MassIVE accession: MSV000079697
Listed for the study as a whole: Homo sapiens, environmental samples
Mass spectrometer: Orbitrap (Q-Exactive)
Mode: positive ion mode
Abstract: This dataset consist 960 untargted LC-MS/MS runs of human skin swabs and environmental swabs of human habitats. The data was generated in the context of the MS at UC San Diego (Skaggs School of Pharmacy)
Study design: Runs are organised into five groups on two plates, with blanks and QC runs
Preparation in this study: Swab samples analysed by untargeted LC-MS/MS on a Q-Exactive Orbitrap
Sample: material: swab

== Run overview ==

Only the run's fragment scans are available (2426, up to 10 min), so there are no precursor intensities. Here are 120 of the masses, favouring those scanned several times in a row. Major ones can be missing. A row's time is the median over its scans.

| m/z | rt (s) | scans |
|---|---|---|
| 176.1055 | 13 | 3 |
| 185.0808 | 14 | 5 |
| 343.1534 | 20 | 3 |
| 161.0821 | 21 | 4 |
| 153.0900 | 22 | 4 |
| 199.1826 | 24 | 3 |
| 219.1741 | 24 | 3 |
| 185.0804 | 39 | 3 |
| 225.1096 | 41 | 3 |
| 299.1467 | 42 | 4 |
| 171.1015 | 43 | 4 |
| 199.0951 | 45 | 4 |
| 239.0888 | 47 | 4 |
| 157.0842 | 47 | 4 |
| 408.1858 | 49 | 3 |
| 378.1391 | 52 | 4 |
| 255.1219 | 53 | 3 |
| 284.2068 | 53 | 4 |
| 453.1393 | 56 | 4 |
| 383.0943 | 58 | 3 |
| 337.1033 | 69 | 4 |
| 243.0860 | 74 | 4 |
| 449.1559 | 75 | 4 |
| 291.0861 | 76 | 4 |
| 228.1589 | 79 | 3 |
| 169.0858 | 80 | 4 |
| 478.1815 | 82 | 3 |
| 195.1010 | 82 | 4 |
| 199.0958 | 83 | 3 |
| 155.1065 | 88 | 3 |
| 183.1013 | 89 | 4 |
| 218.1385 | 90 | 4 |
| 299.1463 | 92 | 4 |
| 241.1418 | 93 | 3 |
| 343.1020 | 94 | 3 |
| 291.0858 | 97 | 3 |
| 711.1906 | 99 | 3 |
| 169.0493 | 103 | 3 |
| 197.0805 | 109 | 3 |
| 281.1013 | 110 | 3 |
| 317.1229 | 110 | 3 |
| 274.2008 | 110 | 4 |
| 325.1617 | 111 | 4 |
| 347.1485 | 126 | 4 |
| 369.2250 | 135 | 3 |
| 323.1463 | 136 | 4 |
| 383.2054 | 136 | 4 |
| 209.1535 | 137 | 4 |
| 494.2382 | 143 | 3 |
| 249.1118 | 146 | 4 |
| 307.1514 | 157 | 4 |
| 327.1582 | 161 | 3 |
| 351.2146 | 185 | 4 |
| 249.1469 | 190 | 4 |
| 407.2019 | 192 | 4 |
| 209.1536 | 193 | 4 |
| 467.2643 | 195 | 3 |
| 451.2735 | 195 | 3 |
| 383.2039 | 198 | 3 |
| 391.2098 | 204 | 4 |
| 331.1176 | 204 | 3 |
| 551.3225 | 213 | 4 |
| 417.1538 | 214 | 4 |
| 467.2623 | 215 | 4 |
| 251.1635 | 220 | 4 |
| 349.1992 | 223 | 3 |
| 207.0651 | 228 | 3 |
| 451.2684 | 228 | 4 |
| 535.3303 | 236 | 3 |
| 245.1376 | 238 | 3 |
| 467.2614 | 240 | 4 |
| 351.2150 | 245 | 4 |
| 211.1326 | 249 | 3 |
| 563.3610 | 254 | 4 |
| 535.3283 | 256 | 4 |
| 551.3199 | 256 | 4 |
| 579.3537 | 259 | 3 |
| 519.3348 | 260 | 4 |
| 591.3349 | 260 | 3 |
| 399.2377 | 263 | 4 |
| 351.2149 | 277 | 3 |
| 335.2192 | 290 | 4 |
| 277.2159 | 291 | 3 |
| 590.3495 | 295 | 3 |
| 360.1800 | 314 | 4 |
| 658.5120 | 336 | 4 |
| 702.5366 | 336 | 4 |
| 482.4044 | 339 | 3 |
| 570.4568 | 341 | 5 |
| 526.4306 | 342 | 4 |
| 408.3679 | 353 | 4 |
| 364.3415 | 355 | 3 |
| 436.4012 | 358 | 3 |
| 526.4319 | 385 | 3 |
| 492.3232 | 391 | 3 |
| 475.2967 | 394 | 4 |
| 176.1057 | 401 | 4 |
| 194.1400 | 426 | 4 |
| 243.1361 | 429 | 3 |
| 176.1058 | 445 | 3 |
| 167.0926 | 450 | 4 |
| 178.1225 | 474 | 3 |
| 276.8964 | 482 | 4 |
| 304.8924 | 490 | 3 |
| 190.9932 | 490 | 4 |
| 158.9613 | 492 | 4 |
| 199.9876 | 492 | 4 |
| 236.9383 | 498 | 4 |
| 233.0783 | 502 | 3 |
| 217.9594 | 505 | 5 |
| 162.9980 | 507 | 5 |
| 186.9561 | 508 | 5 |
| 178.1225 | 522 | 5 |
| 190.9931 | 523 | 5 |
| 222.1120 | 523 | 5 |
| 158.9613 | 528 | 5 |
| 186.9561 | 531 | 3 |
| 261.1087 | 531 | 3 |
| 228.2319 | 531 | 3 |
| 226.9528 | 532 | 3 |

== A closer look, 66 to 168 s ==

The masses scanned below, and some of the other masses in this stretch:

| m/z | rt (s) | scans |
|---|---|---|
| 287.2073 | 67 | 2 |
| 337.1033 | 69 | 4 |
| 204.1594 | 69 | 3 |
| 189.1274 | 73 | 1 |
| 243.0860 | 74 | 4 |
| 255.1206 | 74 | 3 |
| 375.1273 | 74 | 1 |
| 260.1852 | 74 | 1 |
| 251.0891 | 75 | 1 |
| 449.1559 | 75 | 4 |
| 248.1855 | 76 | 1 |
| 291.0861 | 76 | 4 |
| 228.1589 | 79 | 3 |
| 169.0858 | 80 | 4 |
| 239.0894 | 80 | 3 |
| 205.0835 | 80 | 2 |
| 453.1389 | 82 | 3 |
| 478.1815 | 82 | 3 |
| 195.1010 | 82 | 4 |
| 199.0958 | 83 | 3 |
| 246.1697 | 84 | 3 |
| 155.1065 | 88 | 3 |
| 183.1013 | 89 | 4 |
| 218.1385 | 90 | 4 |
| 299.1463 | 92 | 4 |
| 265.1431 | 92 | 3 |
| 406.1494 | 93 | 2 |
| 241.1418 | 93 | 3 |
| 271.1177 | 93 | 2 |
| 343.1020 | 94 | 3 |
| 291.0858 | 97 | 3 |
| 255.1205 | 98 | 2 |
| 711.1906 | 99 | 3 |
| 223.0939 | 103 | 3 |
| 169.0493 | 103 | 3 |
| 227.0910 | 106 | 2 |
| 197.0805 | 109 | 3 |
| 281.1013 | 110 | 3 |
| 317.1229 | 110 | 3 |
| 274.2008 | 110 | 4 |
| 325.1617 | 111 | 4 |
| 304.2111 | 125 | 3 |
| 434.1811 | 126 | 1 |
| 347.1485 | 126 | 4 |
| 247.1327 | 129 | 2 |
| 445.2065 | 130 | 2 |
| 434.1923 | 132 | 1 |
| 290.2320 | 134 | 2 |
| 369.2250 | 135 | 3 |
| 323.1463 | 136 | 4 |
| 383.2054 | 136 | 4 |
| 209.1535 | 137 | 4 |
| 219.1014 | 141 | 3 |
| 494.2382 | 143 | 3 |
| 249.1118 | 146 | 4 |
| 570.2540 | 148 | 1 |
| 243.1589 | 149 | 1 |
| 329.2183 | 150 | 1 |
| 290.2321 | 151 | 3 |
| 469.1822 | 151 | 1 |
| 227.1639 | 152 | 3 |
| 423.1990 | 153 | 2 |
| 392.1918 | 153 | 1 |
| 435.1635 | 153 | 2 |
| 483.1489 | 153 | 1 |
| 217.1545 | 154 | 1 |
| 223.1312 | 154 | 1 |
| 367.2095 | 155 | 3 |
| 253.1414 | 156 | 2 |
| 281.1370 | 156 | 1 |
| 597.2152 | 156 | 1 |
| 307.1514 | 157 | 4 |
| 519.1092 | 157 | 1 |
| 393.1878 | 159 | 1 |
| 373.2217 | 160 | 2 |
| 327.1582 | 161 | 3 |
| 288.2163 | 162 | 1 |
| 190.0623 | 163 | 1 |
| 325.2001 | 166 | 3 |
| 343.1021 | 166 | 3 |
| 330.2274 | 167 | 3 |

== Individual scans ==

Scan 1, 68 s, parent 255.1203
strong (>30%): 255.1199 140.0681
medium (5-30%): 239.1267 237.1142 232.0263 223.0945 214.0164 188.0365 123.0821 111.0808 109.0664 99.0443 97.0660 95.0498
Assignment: Mass differences fit CH4O to 223.0945. Small ions: 111.0808 C7H11O+, 99.0443 C5H7O2+.

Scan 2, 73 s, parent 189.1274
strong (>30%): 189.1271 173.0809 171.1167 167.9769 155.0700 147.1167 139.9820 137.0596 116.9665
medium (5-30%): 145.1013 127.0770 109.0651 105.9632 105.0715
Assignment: The ion is C13H17O+. Much of the strong signal is not assigned to this ion.

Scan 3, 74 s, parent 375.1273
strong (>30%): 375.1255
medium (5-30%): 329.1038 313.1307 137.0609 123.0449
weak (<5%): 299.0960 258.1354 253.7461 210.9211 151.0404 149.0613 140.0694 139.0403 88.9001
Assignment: Best ion formula, uncertain: C14H24NaO10+. This scan alone may not settle the call.

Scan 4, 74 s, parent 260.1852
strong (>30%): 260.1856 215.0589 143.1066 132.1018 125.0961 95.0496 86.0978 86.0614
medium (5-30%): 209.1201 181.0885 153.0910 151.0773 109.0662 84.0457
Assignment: Best ion formula, uncertain: C13H26NO4+.

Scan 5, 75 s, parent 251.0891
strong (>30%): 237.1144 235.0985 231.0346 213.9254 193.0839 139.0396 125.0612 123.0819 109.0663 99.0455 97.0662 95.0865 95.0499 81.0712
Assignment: The ion is C11H16NaO5+. Another ion of the same compound would help confirm this.

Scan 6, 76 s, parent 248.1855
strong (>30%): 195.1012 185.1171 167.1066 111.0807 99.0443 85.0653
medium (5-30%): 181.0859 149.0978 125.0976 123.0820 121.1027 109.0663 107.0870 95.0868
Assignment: C12H26NO4+; most likely C12H22O4 as [M+NH4]+. No structure assigned.

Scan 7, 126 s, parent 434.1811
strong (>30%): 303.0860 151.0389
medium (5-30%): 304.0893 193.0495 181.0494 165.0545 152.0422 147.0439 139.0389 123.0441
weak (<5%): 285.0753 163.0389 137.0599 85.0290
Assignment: Best ion formula, uncertain: C22H28NO8+.
Assigned peaks: m/z 123.0441 C7H7O2+; m/z 139.0389 C7H7O3+; m/z 147.0439 C9H7O2+; m/z 151.0389 C8H7O3+; m/z 163.0389 C9H7O3+; m/z 165.0545 C9H9O3+; m/z 181.0494 C9H9O4+; m/z 193.0495 C10H9O4+; m/z 285.0753 C16H13O5+ (loss of C6H15NO3); m/z 303.0860 C16H15O6+ (loss of C6H13NO2)

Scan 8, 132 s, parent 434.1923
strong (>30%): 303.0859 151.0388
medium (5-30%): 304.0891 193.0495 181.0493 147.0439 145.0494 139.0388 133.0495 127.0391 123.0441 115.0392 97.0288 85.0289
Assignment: Best ion formula, uncertain: C17H34NNaO8P+. Another ion of the same compound would help confirm this.
Assigned peaks: m/z 85.0289 C4H5O2+; m/z 97.0288 C5H5O2+; m/z 115.0392 C5H7O3+; m/z 123.0441 C7H7O2+; m/z 127.0391 C6H7O3+; m/z 133.0495 C5H9O4+; m/z 139.0388 C7H7O3+; m/z 145.0494 C6H9O4+; m/z 147.0439 C9H7O2+; m/z 151.0388 C8H7O3+; m/z 181.0493 C9H9O4+; m/z 193.0495 C10H9O4+

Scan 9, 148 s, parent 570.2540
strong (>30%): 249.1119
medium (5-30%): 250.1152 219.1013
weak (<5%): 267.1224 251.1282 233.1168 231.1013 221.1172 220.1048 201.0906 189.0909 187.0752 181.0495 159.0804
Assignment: C27H40NO12+; most likely C27H36O12 as [M+NH4]+. No structure assigned.
Assigned peaks: m/z 219.1013 C13H15O3+; m/z 249.1119 C14H17O4+

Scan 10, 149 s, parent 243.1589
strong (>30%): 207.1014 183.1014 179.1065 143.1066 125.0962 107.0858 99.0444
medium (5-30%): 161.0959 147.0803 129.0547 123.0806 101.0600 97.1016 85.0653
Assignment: C13H23O4+; most likely C13H22O4 as [M+H]+. No structure assigned.
Assigned peaks: m/z 85.0653 C5H9O+ (loss of C8H14O3); m/z 97.1016 C7H13+ (loss of C6H10O4); m/z 99.0444 C5H7O2+ (loss of C8H16O2); m/z 101.0600 C5H9O2+ (loss of C8H14O2); m/z 107.0858 C8H11+ (loss of C5H12O4); m/z 129.0547 C6H9O3+ (loss of C7H14O); m/z 143.1066 C8H15O2+ (loss of C5H8O2); m/z 147.0803 C10H11O+; m/z 161.0959 C11H13O+; m/z 179.1065 C11H15O2+; m/z 183.1014 C10H15O3+ (loss of C3H8O)

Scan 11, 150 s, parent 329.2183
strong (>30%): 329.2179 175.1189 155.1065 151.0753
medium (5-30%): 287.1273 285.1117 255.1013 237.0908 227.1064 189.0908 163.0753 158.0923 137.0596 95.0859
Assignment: C15H29N4O4+; most likely C15H28N4O4 as [M+H]+. No structure assigned. This scan alone may not settle the call.
Assigned peaks: m/z 95.0859 C7H11+; m/z 137.0596 C8H9O2+ (loss of C7H20N4O2); m/z 151.0753 C9H11O2+ (loss of C6H18N4O2); m/z 155.1065 C9H15O2+ (loss of C6H14N4O2); m/z 158.0923 C6H12N3O2+ (loss of C9H17NO2); m/z 163.0753 C10H11O2+; m/z 175.1189 C6H15N4O2+ (loss of C9H14O2); m/z 189.0908 C12H13O2+; m/z 329.2179 C15H29N4O4+ precursor

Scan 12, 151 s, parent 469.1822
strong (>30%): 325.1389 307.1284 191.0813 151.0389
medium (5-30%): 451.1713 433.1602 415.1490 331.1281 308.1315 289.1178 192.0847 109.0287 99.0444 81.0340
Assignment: Mass differences fit H2O to 451.1713, 2 H2O to 433.1602, C6H10O5 to 307.1284, C6H12O6 to 289.1178. Small ions: 109.0287 C6H5O2+, 99.0444 C5H7O2+, 81.0340 C5H5O+. Formula candidates: C22H33N2O5S2+ 0.28.

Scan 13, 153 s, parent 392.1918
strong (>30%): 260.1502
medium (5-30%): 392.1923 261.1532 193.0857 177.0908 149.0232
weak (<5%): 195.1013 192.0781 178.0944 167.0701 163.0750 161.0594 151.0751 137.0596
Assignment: Reads as magnesium adduct ion (MgC16H33N2O5Cl+).

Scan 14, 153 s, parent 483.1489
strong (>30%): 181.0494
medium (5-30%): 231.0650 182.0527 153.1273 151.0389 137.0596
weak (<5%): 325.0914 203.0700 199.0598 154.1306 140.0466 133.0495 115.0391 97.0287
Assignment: C22H27O12+; most likely C22H26O12 as [M+H]+. No structure assigned.
Possible structures for C22H26O12 [M+H]+ (probability): COc1cc(OC2OC(COC(=O)c3cc(OC)c(O)c(OC)c3)C(O)C(O)C2O)ccc1O 13%; 4-Hydroxy-2-methoxyphenol 1-O-(6-O-syringoyl)glucoside, COc1cc(O)ccc1OC1OC(COC(=O)c2cc(OC)c(O)c(OC)c2)C(O)C(O)C1O 7%; something else 80%
Assigned peaks: m/z 115.0391 C5H7O3+; m/z 137.0596 C8H9O2+; m/z 151.0389 C8H7O3+; m/z 153.1273 C10H17O+; m/z 181.0494 C9H9O4+; m/z 199.0598 C9H11O5+; m/z 231.0650 C13H11O4+

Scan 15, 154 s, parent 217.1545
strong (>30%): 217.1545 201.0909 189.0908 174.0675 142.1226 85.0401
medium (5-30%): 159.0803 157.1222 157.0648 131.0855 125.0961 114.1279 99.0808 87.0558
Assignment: Best ion formula, uncertain: C10H21N2O3+. This scan alone may not settle the call.

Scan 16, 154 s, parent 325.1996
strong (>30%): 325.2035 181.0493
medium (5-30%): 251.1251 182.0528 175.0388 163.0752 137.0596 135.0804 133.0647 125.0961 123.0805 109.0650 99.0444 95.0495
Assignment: Formula candidates: C18H29O5+ 0.53. Under C18H29O5+: fragments: 181.0493 C9H9O4+, 175.0388 C10H7O3+, 163.0752 C10H11O2+, 137.0596 C8H9O2+, 133.0647 C9H9O+, 109.0650 C7H9O+, 99.0444 C5H7O2+, 95.0495 C6H7O+.

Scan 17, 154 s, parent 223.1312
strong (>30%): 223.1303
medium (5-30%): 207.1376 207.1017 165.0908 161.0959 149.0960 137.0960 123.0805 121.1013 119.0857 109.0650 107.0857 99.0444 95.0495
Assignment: Small ions: 119.0857 C9H11+, 109.0650 C7H9O+, 107.0857 C8H11+, 99.0444 C5H7O2+.

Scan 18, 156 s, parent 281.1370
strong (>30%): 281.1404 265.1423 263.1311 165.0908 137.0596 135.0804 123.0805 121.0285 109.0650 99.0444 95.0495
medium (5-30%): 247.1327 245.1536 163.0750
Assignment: Small ions: 109.0650 C7H9O+, 99.0444 C5H7O2+, 95.0495 C6H7O+. Formula candidates: C15H21O5+ 0.24.

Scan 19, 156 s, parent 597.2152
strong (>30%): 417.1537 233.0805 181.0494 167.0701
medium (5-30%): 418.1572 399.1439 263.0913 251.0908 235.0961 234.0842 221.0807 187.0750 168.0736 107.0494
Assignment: Tentatively COc1cc(C(=O)C2COC(c3cc(OC)c(OC4OC(CO)C(O)C(O)C4O)c(OC)c3)C2CO)cc(OC)c1O or a related isomer (C28H36O14, [M+H]+).
Assigned peaks: m/z 107.0494 C7H7O+; m/z 167.0701 C9H11O3+; m/z 181.0494 C9H9O4+; m/z 187.0750 C12H11O2+; m/z 221.0807 C12H13O4+; m/z 233.0805 C13H13O4+; m/z 235.0961 C13H15O4+; m/z 251.0908 C13H15O5+; m/z 263.0913 C14H15O5+; m/z 399.1439 C22H23O7+ (loss of C6H14O7); m/z 417.1537 C22H25O8+ (loss of C6H12O6)

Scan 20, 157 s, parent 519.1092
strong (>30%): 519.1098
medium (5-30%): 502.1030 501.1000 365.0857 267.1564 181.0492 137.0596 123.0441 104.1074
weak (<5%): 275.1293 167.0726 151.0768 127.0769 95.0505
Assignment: C22H24NaO13+; most likely C22H24O13 as [M+Na]+. No structure assigned.
Assigned peaks: m/z 123.0441 C7H7O2+; m/z 137.0596 C8H9O2+; m/z 181.0492 C9H9O4+; m/z 275.1293 C16H19O4+; m/z 501.1000 C22H22NaO12+ (loss of H2O); m/z 519.1098 C22H24NaO13+ precursor

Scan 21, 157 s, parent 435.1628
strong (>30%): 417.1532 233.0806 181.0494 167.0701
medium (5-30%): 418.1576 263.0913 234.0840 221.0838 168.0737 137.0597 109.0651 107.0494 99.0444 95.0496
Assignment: C22H27O9+; most likely C22H26O9 as [M+H]+. No structure assigned. This scan alone may not settle the call.
Possible structures for C22H26O9 [M+H]+ (probability): Ciwujiatone, COc1cc(C(=O)C2COC(c3cc(OC)c(O)c(OC)c3)C2CO)cc(OC)c1O 28%; something else 72%
Assigned peaks: m/z 95.0496 C6H7O+; m/z 99.0444 C5H7O2+; m/z 107.0494 C7H7O+; m/z 109.0651 C7H9O+; m/z 137.0597 C8H9O2+; m/z 167.0701 C9H11O3+; m/z 181.0494 C9H9O4+; m/z 233.0806 C13H13O4+; m/z 263.0913 C14H15O5+ (loss of C8H12O4); m/z 417.1532 C22H25O8+ (loss of H2O)

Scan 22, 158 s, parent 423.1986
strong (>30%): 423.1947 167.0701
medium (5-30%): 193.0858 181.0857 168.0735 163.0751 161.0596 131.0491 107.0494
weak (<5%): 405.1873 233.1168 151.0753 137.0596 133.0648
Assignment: [M+H]+ of C22H30O8; best candidate, uncertain: 5,5'-Dimethoxysecoisolariciresinol, COc1cc(CC(CO)C(CO)Cc2cc(OC)c(O)c(OC)c2)cc(OC)c1O. Class: Dibenzylbutane lignans.
Possible structures for C22H30O8 [M+H]+ (probability): 5,5'-Dimethoxysecoisolariciresinol, COc1cc(CC(CO)C(CO)Cc2cc(OC)c(O)c(OC)c2)cc(OC)c1O 55%; COc1cc(CC(O)C(O)CC(O)CCc2cc(OC)c(O)c(OC)c2)ccc1O 4%; something else 41%
Assigned peaks: m/z 107.0494 C7H7O+; m/z 131.0491 C9H7O+; m/z 137.0596 C8H9O2+; m/z 151.0753 C9H11O2+; m/z 161.0596 C10H9O2+; m/z 163.0751 C10H11O2+; m/z 167.0701 C9H11O3+; m/z 181.0857 C10H13O3+; m/z 193.0858 C11H13O3+

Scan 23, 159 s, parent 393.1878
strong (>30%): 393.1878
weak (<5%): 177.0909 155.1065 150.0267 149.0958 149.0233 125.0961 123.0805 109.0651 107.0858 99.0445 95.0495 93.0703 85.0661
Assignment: Best ion formula, uncertain: C19H30NaO7+. This scan alone may not settle the call.
Assigned peaks: m/z 93.0703 C7H9+; m/z 95.0495 C6H7O+; m/z 99.0445 C5H7O2+; m/z 107.0858 C8H11+; m/z 109.0651 C7H9O+; m/z 149.0233 C8H5O3+; m/z 155.1065 C9H15O2+; m/z 177.0909 C11H13O2+; m/z 393.1878 C19H30NaO7+ precursor

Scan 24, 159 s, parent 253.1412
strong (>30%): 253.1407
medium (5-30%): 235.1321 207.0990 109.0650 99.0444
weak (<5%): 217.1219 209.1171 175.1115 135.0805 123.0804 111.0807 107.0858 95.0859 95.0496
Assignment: Best ion formula, uncertain: C12H22NaO4+. This spectrum alone may not be enough to confirm it.
Assigned peaks: m/z 95.0496 C6H7O+; m/z 95.0859 C7H11+ (loss of C5H11NaO4); m/z 99.0444 C5H7O2+ (loss of C7H15NaO2); m/z 107.0858 C8H11+; m/z 109.0650 C7H9O+; m/z 111.0807 C7H11O+ (loss of C5H11NaO3); m/z 175.1115 C12H15O+; m/z 207.0990 C10H16NaO3+ (loss of C2H6O); m/z 253.1407 C12H22NaO4+ precursor

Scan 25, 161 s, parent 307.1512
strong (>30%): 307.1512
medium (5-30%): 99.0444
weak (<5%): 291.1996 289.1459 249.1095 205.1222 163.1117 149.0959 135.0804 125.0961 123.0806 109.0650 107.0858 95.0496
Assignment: C15H24NaO5+; most likely C15H24O5 as [M+Na]+. No structure assigned.
Assigned peaks: m/z 95.0496 C6H7O+; m/z 99.0444 C5H7O2+; m/z 107.0858 C8H11+; m/z 109.0650 C7H9O+ (loss of C8H15NaO4); m/z 163.1117 C11H15O+ (loss of C4H9NaO4); m/z 205.1222 C13H17O2+; m/z 249.1095 C12H18NaO4+ (loss of C3H6O); m/z 307.1512 C15H24NaO5+ precursor

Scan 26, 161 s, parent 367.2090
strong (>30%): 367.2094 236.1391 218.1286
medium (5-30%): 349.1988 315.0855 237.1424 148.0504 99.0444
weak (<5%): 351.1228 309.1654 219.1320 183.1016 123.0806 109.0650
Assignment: Tentatively delta14-9-PhytoF, CCC(O)C=CC(O)C1CC(O)C(CCCCCCCC(=O)O)O1 or a related isomer (C18H32O6, [M+Na]+). This scan alone may not settle the call.
Possible structures for C18H32O6 [M+Na]+ (probability): delta14-9-PhytoF, CCC(O)C=CC(O)C1CC(O)C(CCCCCCCC(=O)O)O1 13%; delta10-13-PhytoF, CCC1OC(C(O)C=CC(O)CCCCCCCC(=O)O)CC1O 6%; delta14-10-PhytoF, CCC(O)C=CC1OC(C(O)CCCCCCCC(=O)O)CC1O 6%; FA 18:2+4O, CCC(O)C1CC(O)C(C=CC(O)CCCCCCCC(=O)O)O1 5%; CCC(O)C1CC(O)C(CC=CCC(O)CCCCCC(=O)O)O1 4%; something else 66%
Assigned peaks: m/z 99.0444 C5H7O2+; m/z 349.1988 C18H30NaO5+ (loss of H2O); m/z 367.2094 C18H32NaO6+ precursor

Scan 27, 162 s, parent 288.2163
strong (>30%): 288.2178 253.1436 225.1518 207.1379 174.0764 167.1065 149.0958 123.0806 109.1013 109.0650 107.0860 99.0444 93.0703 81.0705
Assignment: Best ion formula, uncertain: C15H30NO4+.
Possible structures for C15H26O4 [M+NH4]+ (probability): CC1(O)CCC2(O)C(C)(C)CCC(=O)C2(C)C1CO 14%; something else 86%
Assigned peaks: m/z 81.0705 C6H9+; m/z 93.0703 C7H9+; m/z 99.0444 C5H7O2+ (loss of C10H23NO2); m/z 107.0860 C8H11+; m/z 109.0650 C7H9O+; m/z 109.1013 C8H13+ (loss of C7H17NO4); m/z 174.0764 C7H12NO4+ (loss of C8H18); m/z 207.1379 C13H19O2+; m/z 288.2178 C15H30NO4+ precursor

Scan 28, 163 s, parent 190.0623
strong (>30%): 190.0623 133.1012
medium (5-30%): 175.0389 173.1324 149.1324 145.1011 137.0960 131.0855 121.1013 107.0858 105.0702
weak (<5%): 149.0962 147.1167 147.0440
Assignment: Small ions: 107.0858 C8H11+.

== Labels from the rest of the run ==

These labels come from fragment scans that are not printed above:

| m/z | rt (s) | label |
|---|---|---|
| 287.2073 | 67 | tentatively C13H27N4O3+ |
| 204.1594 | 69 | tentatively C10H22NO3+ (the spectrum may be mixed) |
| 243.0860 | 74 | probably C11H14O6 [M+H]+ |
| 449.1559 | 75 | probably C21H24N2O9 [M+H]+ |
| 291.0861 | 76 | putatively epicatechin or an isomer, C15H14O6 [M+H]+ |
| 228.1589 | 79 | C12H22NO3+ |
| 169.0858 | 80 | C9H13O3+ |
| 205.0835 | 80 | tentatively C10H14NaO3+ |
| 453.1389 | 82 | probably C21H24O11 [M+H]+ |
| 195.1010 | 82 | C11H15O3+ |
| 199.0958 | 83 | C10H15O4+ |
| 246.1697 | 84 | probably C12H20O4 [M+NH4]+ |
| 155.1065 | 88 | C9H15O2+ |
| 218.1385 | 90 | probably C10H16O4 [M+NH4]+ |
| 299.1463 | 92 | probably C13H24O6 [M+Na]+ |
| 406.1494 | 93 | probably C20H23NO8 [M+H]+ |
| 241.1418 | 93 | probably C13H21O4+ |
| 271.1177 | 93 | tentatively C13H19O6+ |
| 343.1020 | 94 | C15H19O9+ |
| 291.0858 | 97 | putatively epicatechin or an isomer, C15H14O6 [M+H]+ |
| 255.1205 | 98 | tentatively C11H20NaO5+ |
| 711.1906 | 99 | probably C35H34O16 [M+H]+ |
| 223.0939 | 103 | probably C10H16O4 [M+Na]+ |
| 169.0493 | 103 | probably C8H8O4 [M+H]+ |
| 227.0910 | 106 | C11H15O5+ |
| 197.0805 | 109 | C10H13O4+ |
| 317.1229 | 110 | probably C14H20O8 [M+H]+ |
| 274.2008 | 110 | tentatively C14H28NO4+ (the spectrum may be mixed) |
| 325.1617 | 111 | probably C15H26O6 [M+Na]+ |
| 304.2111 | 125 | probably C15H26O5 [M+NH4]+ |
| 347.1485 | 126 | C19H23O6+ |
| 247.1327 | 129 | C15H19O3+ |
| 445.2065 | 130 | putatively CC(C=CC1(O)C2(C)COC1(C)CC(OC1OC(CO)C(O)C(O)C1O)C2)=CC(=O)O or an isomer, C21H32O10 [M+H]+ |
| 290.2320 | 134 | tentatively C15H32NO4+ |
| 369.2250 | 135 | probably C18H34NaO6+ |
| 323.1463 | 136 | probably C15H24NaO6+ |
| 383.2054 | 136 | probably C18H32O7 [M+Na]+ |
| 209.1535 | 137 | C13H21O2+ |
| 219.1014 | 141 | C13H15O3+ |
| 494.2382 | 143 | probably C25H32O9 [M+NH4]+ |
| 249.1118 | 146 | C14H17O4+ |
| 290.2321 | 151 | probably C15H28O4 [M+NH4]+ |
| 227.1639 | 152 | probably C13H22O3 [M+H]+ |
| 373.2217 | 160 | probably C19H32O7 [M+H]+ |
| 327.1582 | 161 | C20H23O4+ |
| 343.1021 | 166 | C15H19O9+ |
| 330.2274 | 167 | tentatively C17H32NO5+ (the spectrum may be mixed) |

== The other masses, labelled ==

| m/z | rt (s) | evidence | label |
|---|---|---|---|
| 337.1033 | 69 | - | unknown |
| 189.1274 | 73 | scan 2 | probably C13H17O+ (the spectrum may be mixed) |
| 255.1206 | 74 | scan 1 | unknown |
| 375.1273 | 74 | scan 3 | tentatively C14H24NaO10+ |
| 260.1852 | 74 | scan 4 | tentatively C13H26NO4+ |
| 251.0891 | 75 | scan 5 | probably C11H16NaO5+ |
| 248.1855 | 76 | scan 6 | probably C12H22O4 [M+NH4]+ |
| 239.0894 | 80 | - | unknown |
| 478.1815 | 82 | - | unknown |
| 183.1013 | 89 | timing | probably [M+H-H2O]+ of the molecule that gives 218.1385 (C10H16O4) |
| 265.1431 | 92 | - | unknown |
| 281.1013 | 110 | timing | probably [M+H-2H2O]+ of the molecule that gives 317.1229 (C14H20O8) |
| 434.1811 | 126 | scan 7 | tentatively C22H28NO8+ |
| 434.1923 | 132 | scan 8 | tentatively C17H34NNaO8P+ |
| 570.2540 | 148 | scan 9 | probably C27H36O12 [M+NH4]+ |
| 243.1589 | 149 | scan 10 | probably C13H22O4 [M+H]+ |
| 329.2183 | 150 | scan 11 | probably C15H28N4O4 [M+H]+ |
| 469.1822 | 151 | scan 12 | unknown |
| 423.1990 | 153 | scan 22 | tentatively 5,5'-Dimethoxysecoisolariciresinol, C22H30O8 [M+H]+ |
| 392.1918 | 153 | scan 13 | probably a magnesium adduct ion |
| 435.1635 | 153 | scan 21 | probably C22H26O9 [M+H]+ |
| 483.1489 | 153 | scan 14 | probably C22H26O12 [M+H]+ |
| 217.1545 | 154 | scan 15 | tentatively C10H21N2O3+ |
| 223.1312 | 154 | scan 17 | unknown |
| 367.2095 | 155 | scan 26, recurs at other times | tentatively delta14-9-PhytoF or an isomer, C18H32O6 [M+Na]+ (perhaps background, or a peak's tail) |
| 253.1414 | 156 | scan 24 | tentatively C12H22NaO4+ |
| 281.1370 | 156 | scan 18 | unknown |
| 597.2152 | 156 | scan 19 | tentatively COc1cc(C(=O)C2COC(c3cc(OC)c(OC4OC(CO)C(O)C(O)C4O)c(OC)c3)C2CO)cc(OC)c1O or an isomer, C28H36O14 [M+H]+ |
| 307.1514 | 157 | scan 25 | probably C15H24O5 [M+Na]+ |
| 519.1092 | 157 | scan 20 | probably C22H24O13 [M+Na]+ |
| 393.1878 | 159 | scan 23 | tentatively C19H30NaO7+ |
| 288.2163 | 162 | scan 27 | tentatively C15H30NO4+ |
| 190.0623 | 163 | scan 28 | unknown |
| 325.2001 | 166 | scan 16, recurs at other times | unknown (perhaps background, or a peak's tail) |

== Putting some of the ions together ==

- At 90 s, 2 masses probably come from one molecule, C10H16O4: 218.1385 [M+NH4]+ and 183.1013 [M+H-H2O]+.
- At 110 s, 2 masses probably come from one molecule, C14H20O8: 317.1229 [M+H]+ and 281.1013 [M+H-2H2O]+.